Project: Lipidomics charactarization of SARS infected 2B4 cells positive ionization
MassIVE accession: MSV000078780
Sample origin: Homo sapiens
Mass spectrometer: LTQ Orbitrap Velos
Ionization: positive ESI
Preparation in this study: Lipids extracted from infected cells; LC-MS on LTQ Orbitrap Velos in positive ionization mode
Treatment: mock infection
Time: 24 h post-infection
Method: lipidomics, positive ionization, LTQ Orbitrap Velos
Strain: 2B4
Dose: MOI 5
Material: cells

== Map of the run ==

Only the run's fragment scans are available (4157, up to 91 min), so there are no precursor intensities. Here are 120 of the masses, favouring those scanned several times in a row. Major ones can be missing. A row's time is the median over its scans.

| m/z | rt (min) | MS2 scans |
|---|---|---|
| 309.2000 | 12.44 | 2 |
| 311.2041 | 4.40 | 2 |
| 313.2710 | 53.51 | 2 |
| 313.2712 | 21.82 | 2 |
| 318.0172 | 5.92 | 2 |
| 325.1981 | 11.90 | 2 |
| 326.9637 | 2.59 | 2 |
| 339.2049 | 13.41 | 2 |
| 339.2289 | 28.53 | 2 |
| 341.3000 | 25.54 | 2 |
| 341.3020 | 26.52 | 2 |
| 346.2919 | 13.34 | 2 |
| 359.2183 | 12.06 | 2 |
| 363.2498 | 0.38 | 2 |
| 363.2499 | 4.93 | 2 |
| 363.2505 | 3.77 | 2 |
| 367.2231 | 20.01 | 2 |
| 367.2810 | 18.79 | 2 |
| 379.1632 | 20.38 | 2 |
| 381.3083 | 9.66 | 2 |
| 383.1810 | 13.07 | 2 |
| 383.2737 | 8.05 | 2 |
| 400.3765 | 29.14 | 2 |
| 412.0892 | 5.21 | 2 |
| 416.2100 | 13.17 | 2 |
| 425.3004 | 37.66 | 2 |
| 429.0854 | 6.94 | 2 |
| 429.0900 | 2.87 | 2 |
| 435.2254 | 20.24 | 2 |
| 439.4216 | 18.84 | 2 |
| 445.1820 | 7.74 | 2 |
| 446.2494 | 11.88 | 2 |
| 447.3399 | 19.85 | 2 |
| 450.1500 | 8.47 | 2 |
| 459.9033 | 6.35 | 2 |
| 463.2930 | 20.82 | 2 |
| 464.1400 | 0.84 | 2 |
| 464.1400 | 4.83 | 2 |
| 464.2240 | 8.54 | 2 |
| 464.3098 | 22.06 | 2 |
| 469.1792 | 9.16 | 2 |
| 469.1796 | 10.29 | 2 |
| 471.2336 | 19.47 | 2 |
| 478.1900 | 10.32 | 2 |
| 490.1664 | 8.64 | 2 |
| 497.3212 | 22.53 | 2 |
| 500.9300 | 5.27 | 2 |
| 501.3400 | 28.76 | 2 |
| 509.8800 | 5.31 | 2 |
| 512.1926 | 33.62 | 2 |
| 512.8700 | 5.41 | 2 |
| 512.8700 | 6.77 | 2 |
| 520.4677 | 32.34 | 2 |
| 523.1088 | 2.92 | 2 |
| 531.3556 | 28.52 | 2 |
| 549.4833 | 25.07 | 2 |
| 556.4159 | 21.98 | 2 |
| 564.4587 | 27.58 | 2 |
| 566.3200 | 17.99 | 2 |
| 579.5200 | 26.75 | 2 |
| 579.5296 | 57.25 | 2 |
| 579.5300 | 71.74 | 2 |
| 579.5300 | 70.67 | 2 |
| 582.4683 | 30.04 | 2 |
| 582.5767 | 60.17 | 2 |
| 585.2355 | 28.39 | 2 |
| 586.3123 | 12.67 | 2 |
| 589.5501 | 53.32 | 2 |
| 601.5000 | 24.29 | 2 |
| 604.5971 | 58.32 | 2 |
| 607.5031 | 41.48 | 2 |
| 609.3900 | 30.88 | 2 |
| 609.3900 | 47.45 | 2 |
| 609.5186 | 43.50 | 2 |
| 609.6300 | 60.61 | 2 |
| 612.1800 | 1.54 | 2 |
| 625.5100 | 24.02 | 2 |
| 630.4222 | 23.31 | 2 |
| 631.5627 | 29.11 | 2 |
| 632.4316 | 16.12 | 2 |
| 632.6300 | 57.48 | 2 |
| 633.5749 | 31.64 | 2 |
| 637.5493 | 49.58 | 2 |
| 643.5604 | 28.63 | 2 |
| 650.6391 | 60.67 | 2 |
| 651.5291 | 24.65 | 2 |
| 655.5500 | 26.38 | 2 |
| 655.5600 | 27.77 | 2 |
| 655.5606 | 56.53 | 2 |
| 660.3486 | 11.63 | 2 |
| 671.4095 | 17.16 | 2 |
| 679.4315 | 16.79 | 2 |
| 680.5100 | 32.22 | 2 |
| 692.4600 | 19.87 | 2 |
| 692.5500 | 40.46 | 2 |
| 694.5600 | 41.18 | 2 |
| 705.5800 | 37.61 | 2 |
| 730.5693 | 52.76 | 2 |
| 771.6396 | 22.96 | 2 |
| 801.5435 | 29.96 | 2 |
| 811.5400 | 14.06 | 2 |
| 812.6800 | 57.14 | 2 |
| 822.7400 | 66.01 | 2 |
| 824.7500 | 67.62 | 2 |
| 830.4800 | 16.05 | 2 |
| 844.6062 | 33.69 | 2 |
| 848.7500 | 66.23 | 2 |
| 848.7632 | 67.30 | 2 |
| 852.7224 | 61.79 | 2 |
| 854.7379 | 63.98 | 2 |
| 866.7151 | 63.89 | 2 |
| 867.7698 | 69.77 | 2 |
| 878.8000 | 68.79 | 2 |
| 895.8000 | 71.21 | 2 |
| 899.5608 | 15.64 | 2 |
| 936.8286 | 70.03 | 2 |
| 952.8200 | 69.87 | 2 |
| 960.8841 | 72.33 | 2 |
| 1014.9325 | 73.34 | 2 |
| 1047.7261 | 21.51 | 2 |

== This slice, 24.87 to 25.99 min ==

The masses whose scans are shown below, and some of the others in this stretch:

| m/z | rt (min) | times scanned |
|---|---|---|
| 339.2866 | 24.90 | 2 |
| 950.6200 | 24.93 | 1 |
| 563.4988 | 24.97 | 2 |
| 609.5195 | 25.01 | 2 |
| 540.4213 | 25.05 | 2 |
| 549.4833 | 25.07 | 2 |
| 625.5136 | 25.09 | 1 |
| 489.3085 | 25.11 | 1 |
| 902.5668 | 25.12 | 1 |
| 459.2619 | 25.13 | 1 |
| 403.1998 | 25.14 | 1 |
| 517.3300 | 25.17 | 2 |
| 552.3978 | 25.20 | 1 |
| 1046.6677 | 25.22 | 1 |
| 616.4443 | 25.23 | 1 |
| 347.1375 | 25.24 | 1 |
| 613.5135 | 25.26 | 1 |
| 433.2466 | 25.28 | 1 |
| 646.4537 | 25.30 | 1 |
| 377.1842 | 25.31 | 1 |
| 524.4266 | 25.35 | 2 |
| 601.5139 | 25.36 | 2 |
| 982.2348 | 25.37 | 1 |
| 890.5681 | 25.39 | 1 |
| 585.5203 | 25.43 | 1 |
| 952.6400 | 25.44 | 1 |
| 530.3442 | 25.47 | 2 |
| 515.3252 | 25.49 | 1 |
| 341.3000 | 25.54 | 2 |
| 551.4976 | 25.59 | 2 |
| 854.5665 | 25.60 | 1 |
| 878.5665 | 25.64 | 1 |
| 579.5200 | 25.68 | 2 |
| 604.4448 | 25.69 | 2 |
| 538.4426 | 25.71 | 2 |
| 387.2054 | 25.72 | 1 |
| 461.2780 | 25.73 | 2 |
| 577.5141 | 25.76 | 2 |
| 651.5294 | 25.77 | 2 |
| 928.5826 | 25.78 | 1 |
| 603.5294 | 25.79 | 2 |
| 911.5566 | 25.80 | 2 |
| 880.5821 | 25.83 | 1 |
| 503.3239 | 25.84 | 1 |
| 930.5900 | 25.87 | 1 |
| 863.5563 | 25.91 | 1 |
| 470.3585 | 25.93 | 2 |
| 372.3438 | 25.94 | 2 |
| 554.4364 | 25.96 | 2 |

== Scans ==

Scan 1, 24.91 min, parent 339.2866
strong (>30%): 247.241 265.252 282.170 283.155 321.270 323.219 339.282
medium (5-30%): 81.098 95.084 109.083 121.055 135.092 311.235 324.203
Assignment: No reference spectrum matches. No confident formula. Fragments with one fitting formula: 95.084 C7H11+.

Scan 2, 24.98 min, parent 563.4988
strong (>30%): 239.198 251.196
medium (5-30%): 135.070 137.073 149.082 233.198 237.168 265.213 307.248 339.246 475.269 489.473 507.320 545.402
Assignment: Composition C36H67O4+; not identified further. A better scan would help confirm this.

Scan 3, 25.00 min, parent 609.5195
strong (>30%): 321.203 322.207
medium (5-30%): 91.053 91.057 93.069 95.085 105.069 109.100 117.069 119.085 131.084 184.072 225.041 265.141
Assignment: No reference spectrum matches. No confident formula. Fragments with one fitting formula: 131.084 C10H11+, 119.085 C9H11+, 117.069 C9H9+, 109.100 C8H13+, 105.069 C8H9+, 95.085 C7H11+, 93.069 C7H9+, 91.053 C7H7+. Possible markers: 91.053 (benzyl or tropylium).

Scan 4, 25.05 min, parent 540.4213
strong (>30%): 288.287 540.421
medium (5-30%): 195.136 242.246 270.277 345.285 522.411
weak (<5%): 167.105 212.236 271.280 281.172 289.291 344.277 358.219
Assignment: Ion formula probably C31H58NO6+. Confidence 0.78.
Peaks: 167.105 C10H15O2+ | 195.136 C12H19O2+ | 212.236 C14H30N+ | 242.246 C15H32NO+ | 270.277 C17H36NO+ | 281.172 C16H25O4+ | 288.287 C17H38NO2+ | 344.277 C19H38NO4+ | 358.219 C18H32NO6+ | 522.411 C31H56NO5+ | 540.421 C31H58NO6+ (precursor)

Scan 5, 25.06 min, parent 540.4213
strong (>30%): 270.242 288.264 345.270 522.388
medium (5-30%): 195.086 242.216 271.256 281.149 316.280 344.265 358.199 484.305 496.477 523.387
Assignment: Ion formula probably C31H58NO6+.

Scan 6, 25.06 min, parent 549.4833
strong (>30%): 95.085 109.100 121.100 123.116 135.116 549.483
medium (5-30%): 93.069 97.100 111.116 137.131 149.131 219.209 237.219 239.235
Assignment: Ion C35H65O4+, likely [M+H-H2O]+ of C35H66O5; structure open. Confidence 0.92. Likely class: Glycerolipids.
Peaks: 93.069 C7H9+ | 95.085 C7H11+ | 97.100 C7H13+ | 109.100 C8H13+ | 111.116 C8H15+ | 121.100 C9H13+ | 123.116 C9H15+ | 135.116 C10H15+ | 137.131 C10H17+ | 149.131 C11H17+ | 219.209 C16H27+ | 237.219 C16H29O+ | 239.235 C16H31O+ | 549.483 C35H65O4+ (precursor)

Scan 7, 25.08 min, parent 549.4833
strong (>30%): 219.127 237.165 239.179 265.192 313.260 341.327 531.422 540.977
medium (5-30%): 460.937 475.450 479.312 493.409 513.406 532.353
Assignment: Composition C35H65O4+; not identified further. A better scan would help confirm this.

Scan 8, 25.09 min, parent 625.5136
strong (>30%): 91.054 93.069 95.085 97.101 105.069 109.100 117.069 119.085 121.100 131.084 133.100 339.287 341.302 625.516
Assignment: Ion formula probably C41H69O4+.
Peaks: 91.054 C7H7+ | 93.069 C7H9+ | 95.085 C7H11+ | 97.101 C7H13+ | 105.069 C8H9+ | 109.100 C8H13+ | 117.069 C9H9+ | 119.085 C9H11+ | 121.100 C9H13+ | 131.084 C10H11+ | 133.100 C10H13+ | 339.287 C21H39O3+ | 341.302 C21H41O3+ | 625.516 C41H69O4+ (precursor)

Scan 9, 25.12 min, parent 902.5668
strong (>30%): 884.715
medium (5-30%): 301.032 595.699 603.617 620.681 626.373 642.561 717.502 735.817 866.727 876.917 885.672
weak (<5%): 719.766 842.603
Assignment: Ion formula probably C47H85NO13P+. This ion alone may not settle the call. Some main peaks are unassigned, so the spectrum may be mixed.

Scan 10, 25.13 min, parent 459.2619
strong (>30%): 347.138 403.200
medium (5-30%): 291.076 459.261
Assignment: Ion formula probably C27H40O4P+. Confidence 0.54.
Peaks: 291.076 C15H16O4P+ | 347.138 C19H24O4P+ | 403.200 C23H32O4P+ | 459.261 C27H40O4P+ (precursor)

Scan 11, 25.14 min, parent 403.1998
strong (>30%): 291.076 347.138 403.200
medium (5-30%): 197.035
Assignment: Ion formula probably C23H32O4P+. Confidence 0.60.
Peaks: 197.035 C9H10O3P+ | 291.076 C15H16O4P+ | 347.138 C19H24O4P+ | 403.200 C23H32O4P+ (precursor)
Candidates for C23H31O4P [M+H]+, with the chance of each: Cc1cc2c(c(C(C)(C)C)c1)OP(=O)(O)Oc1c(cc(C)cc1C(C)(C)C)C2 0.31 | not listed 0.69

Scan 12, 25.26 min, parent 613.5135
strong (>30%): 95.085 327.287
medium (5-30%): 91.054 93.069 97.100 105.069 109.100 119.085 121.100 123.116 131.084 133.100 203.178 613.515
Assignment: Ion formula probably C40H69O4+.
Peaks: 91.054 C7H7+ | 93.069 C7H9+ | 95.085 C7H11+ | 97.100 C7H13+ | 105.069 C8H9+ | 109.100 C8H13+ | 119.085 C9H11+ | 121.100 C9H13+ | 123.116 C9H15+ | 131.084 C10H11+ | 133.100 C10H13+ | 203.178 C15H23+ | 327.287 C20H39O3+ | 613.515 C40H69O4+ (precursor)

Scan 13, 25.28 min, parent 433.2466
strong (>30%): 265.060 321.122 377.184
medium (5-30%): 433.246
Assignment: Ion C25H38O4P+, likely [M+H]+ of C25H37O4P; structure open. Confidence 0.84.
Peaks: 265.060 C13H14O4P+ | 321.122 C17H22O4P+ | 377.184 C21H30O4P+ | 433.246 C25H38O4P+ (precursor)

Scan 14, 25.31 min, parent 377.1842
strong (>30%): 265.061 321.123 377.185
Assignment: Ion formula probably C21H30O4P+. Confidence 0.65. Likely class: Organic phosphoric acids and derivatives.
Peaks: 265.061 C13H14O4P+ | 321.123 C17H22O4P+ | 377.185 C21H30O4P+ (precursor)
Candidates for C21H29O4P [M+H]+, with the chance of each: bis(4-tert-butylphenyl) methyl phosphate, COP(=O)(Oc1ccc(C(C)(C)C)cc1)Oc1ccc(C(C)(C)C)cc1 0.21 | bis(2-tert-butylphenyl) methyl phosphate, COP(=O)(Oc1ccccc1C(C)(C)C)Oc1ccccc1C(C)(C)C 0.04 | not listed 0.75

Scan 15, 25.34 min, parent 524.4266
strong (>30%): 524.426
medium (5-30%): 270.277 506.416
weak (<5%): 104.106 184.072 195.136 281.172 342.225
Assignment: Ion formula probably C31H58NO5+. Confidence 0.60.
Peaks: 104.106 C5H14NO+ | 195.136 C12H19O2+ | 270.277 C17H36NO+ | 281.172 C16H25O4+ | 342.225 C18H32NO5+ | 506.416 C31H56NO4+ | 524.426 C31H58NO5+ (precursor)

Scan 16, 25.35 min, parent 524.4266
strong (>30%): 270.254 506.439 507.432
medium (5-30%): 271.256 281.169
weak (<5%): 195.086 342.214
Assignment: Ion formula probably C31H58NO5+. A better scan would help confirm this.

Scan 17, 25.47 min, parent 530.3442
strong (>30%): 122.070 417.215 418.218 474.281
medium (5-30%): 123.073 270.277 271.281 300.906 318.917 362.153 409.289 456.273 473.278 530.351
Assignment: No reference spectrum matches. No confident formula. Mass differences fit C4H8 to 474.281. Fragments with one fitting formula: 122.070 C6H8N3+.

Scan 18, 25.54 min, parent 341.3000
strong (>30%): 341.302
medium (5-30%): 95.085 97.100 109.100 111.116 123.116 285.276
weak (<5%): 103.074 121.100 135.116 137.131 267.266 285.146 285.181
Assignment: Ion C21H41O3+, likely [M+H]+ of C21H40O3; structure open. Confidence 0.70.
Peaks: 95.085 C7H11+ | 97.100 C7H13+ | 103.074 C5H11O2+ | 109.100 C8H13+ | 111.116 C8H15+ | 121.100 C9H13+ | 123.116 C9H15+ | 135.116 C10H15+ | 137.131 C10H17+ | 267.266 C18H35O+ | 285.276 C18H37O2+ | 341.302 C21H41O3+ (precursor)

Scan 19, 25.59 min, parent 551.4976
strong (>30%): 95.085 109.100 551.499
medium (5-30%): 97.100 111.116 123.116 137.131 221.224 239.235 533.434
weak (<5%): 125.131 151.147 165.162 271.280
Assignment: Composition C35H67O4+; not identified further. Confidence 1.00. Likely class: Glycerolipids.
Peaks: 95.085 C7H11+ | 97.100 C7H13+ | 109.100 C8H13+ | 111.116 C8H15+ | 123.116 C9H15+ | 125.131 C9H17+ | 137.131 C10H17+ | 151.147 C11H19+ | 165.162 C12H21+ | 221.224 C16H29+ | 239.235 C16H31O+ | 551.499 C35H67O4+ (precursor)

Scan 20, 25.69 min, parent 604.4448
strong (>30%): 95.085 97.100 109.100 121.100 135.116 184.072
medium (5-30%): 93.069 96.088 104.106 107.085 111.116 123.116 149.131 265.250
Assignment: Level 4: C33H55F2N7O | [M+H]+.
Peaks: 93.069 C7H9+ | 95.085 C7H11+ | 97.100 C7H13+ | 104.106 C5H14NO+ | 107.085 C8H11+ | 109.100 C8H13+ | 111.116 C8H15+ | 121.100 C9H13+ | 123.116 C9H15+ | 135.116 C10H15+ | 149.131 C11H17+ | 265.250 C18H33O+

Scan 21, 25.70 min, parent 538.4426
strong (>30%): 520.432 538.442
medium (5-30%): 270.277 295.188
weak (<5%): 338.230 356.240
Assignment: Ion formula probably C32H60NO5+. Confidence 0.88.
Peaks: 270.277 C17H36NO+ | 295.188 C17H27O4+ | 338.230 C19H32NO4+ | 356.240 C19H34NO5+ | 520.432 C32H58NO4+ | 538.442 C32H60NO5+ (precursor)

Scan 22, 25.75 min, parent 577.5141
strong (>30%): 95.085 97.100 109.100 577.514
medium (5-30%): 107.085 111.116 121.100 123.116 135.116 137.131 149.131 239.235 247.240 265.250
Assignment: Composition C37H69O4+; not identified further. Confidence 1.00. Likely class: Glycerolipids.
Peaks: 95.085 C7H11+ | 97.100 C7H13+ | 107.085 C8H11+ | 109.100 C8H13+ | 111.116 C8H15+ | 121.100 C9H13+ | 123.116 C9H15+ | 135.116 C10H15+ | 137.131 C10H17+ | 149.131 C11H17+ | 239.235 C16H31O+ | 247.240 C18H31+ | 265.250 C18H33O+ | 577.514 C37H69O4+ (precursor)

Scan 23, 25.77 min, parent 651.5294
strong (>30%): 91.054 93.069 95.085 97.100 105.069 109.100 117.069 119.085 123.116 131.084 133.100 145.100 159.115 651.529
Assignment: Composition C43H71O4+; not identified further. Confidence 0.97. Likely class: Glycerolipids.
Peaks: 91.054 C7H7+ | 93.069 C7H9+ | 95.085 C7H11+ | 97.100 C7H13+ | 105.069 C8H9+ | 109.100 C8H13+ | 117.069 C9H9+ | 119.085 C9H11+ | 123.116 C9H15+ | 131.084 C10H11+ | 133.100 C10H13+ | 145.100 C11H13+ | 159.115 C12H15+ | 651.529 C43H71O4+ (precursor)

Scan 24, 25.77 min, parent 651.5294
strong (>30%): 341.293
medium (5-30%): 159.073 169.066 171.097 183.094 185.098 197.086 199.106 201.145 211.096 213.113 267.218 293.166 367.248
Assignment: Composition C43H71O4+; not identified further. A better scan would help confirm this. Some main peaks are unassigned, so the spectrum may be mixed.

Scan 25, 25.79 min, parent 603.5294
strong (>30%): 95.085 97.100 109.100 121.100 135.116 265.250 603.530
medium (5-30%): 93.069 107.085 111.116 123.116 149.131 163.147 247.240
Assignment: Ion C39H71O4+, likely [M+H-H2O]+ of C39H72O5; structure open. Confidence 0.96. Likely class: Glycerolipids.
Peaks: 93.069 C7H9+ | 95.085 C7H11+ | 97.100 C7H13+ | 107.085 C8H11+ | 109.100 C8H13+ | 111.116 C8H15+ | 121.100 C9H13+ | 123.116 C9H15+ | 135.116 C10H15+ | 149.131 C11H17+ | 163.147 C12H19+ | 247.240 C18H31+ | 265.250 C18H33O+ | 603.530 C39H71O4+ (precursor)

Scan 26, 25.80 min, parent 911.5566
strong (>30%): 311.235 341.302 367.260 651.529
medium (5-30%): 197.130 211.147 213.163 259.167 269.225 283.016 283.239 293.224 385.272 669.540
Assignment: Ion C49H84O13P+, likely [M+H]+ of C49H83O13P; structure open. Confidence 0.91. Likely class: Glycerophospholipids.
Peaks: 211.147 C16H19+ | 213.163 C16H21+ | 259.167 C17H23O2+ | 269.225 C20H29+ | 283.239 C21H31+ | 293.224 C22H29+ | 311.235 C22H31O+ | 341.302 C21H41O3+ | 367.260 C25H35O2+ | 385.272 C25H37O3+

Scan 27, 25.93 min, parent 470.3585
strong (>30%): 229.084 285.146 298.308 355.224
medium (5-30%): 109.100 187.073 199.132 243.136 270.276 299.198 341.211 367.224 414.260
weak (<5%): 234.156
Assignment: Composition C30H48NO3+; not identified further. A better scan would help confirm this. Confidence 0.93.
Peaks: 109.100 C8H13+ | 187.073 C12H11O2+ | 199.132 C11H19O3+ | 229.084 C14H13O3+ | 243.136 C16H19O2+ | 270.276 C17H36NO+ | 285.146 C18H21O3+ | 298.308 C19H40NO+ | 299.198 C20H27O2+ | 355.224 C23H31O3+

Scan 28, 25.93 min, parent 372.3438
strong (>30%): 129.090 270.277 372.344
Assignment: Composition C22H46NO3+; not identified further. A better scan would help confirm this. Confidence 0.94.
Peaks: 129.090 C7H13O2+ | 270.277 C17H36NO+ | 372.344 C22H46NO3+ (precursor)

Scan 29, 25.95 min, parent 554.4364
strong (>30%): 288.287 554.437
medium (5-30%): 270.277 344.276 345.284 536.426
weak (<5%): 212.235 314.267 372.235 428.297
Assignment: Ion formula probably C32H60NO6+. Confidence 0.82.
Peaks: 212.235 C14H30N+ | 270.277 C17H36NO+ | 288.287 C17H38NO2+ | 344.276 C19H38NO4+ | 372.235 C19H34NO6+ | 428.297 C23H42NO6+ | 536.426 C32H58NO5+ | 554.437 C32H60NO6+ (precursor)

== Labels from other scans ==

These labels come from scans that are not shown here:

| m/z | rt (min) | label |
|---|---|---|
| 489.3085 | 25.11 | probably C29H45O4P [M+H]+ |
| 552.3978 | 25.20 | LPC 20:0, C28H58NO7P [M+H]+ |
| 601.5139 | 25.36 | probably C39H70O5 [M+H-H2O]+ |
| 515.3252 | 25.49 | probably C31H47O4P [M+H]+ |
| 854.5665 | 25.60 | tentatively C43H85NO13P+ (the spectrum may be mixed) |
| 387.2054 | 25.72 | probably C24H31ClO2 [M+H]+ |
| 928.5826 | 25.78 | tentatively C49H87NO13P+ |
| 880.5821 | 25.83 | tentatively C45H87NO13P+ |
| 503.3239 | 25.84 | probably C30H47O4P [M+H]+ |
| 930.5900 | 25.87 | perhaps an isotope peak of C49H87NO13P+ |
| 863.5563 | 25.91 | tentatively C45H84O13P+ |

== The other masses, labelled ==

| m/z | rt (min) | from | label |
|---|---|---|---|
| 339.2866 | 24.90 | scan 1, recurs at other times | unknown (perhaps background, or a peak's tail) |
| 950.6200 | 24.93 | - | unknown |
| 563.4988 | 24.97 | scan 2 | probably C36H67O4+ |
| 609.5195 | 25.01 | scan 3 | unknown |
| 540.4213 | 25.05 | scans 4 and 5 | tentatively C31H58NO6+ |
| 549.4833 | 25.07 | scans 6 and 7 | probably C35H66O5 [M+H-H2O]+ |
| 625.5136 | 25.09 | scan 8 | tentatively C41H69O4+ |
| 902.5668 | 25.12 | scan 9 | tentatively C47H85NO13P+ (the spectrum may be mixed) |
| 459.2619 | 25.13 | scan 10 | tentatively C27H40O4P+ |
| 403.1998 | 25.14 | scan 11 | tentatively C23H32O4P+ |
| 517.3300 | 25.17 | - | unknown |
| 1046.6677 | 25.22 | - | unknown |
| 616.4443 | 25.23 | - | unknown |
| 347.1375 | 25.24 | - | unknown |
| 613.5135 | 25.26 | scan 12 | tentatively C40H69O4+ |
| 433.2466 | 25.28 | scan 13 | probably C25H37O4P [M+H]+ |
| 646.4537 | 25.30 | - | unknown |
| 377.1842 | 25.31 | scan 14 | tentatively C21H30O4P+ |
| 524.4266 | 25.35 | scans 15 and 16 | tentatively C31H58NO5+ |
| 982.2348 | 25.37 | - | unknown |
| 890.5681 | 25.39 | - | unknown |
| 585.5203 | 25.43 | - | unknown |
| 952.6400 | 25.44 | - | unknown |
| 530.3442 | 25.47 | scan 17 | unknown |
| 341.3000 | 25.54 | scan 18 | probably C21H40O3 [M+H]+ |
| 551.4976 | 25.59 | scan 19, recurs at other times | C35H67O4+ (perhaps background, or a peak's tail) |
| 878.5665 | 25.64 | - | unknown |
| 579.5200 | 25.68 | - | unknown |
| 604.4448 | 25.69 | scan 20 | probably C33H55F2N7O [M+H]+ |
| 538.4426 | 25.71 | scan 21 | tentatively C32H60NO5+ |
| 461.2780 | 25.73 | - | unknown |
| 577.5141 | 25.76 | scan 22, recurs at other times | C37H69O4+ (perhaps background, or a peak's tail) |
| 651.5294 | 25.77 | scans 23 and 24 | C43H71O4+ |
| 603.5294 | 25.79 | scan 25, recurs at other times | probably C39H72O5 [M+H-H2O]+ (perhaps background, or a peak's tail) |
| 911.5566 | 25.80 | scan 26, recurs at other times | probably C49H83O13P [M+H]+ (perhaps background, or a peak's tail) |
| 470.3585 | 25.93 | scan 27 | probably C30H48NO3+ |
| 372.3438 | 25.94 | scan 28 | probably C22H46NO3+ |
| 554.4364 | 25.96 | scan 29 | tentatively C32H60NO6+ |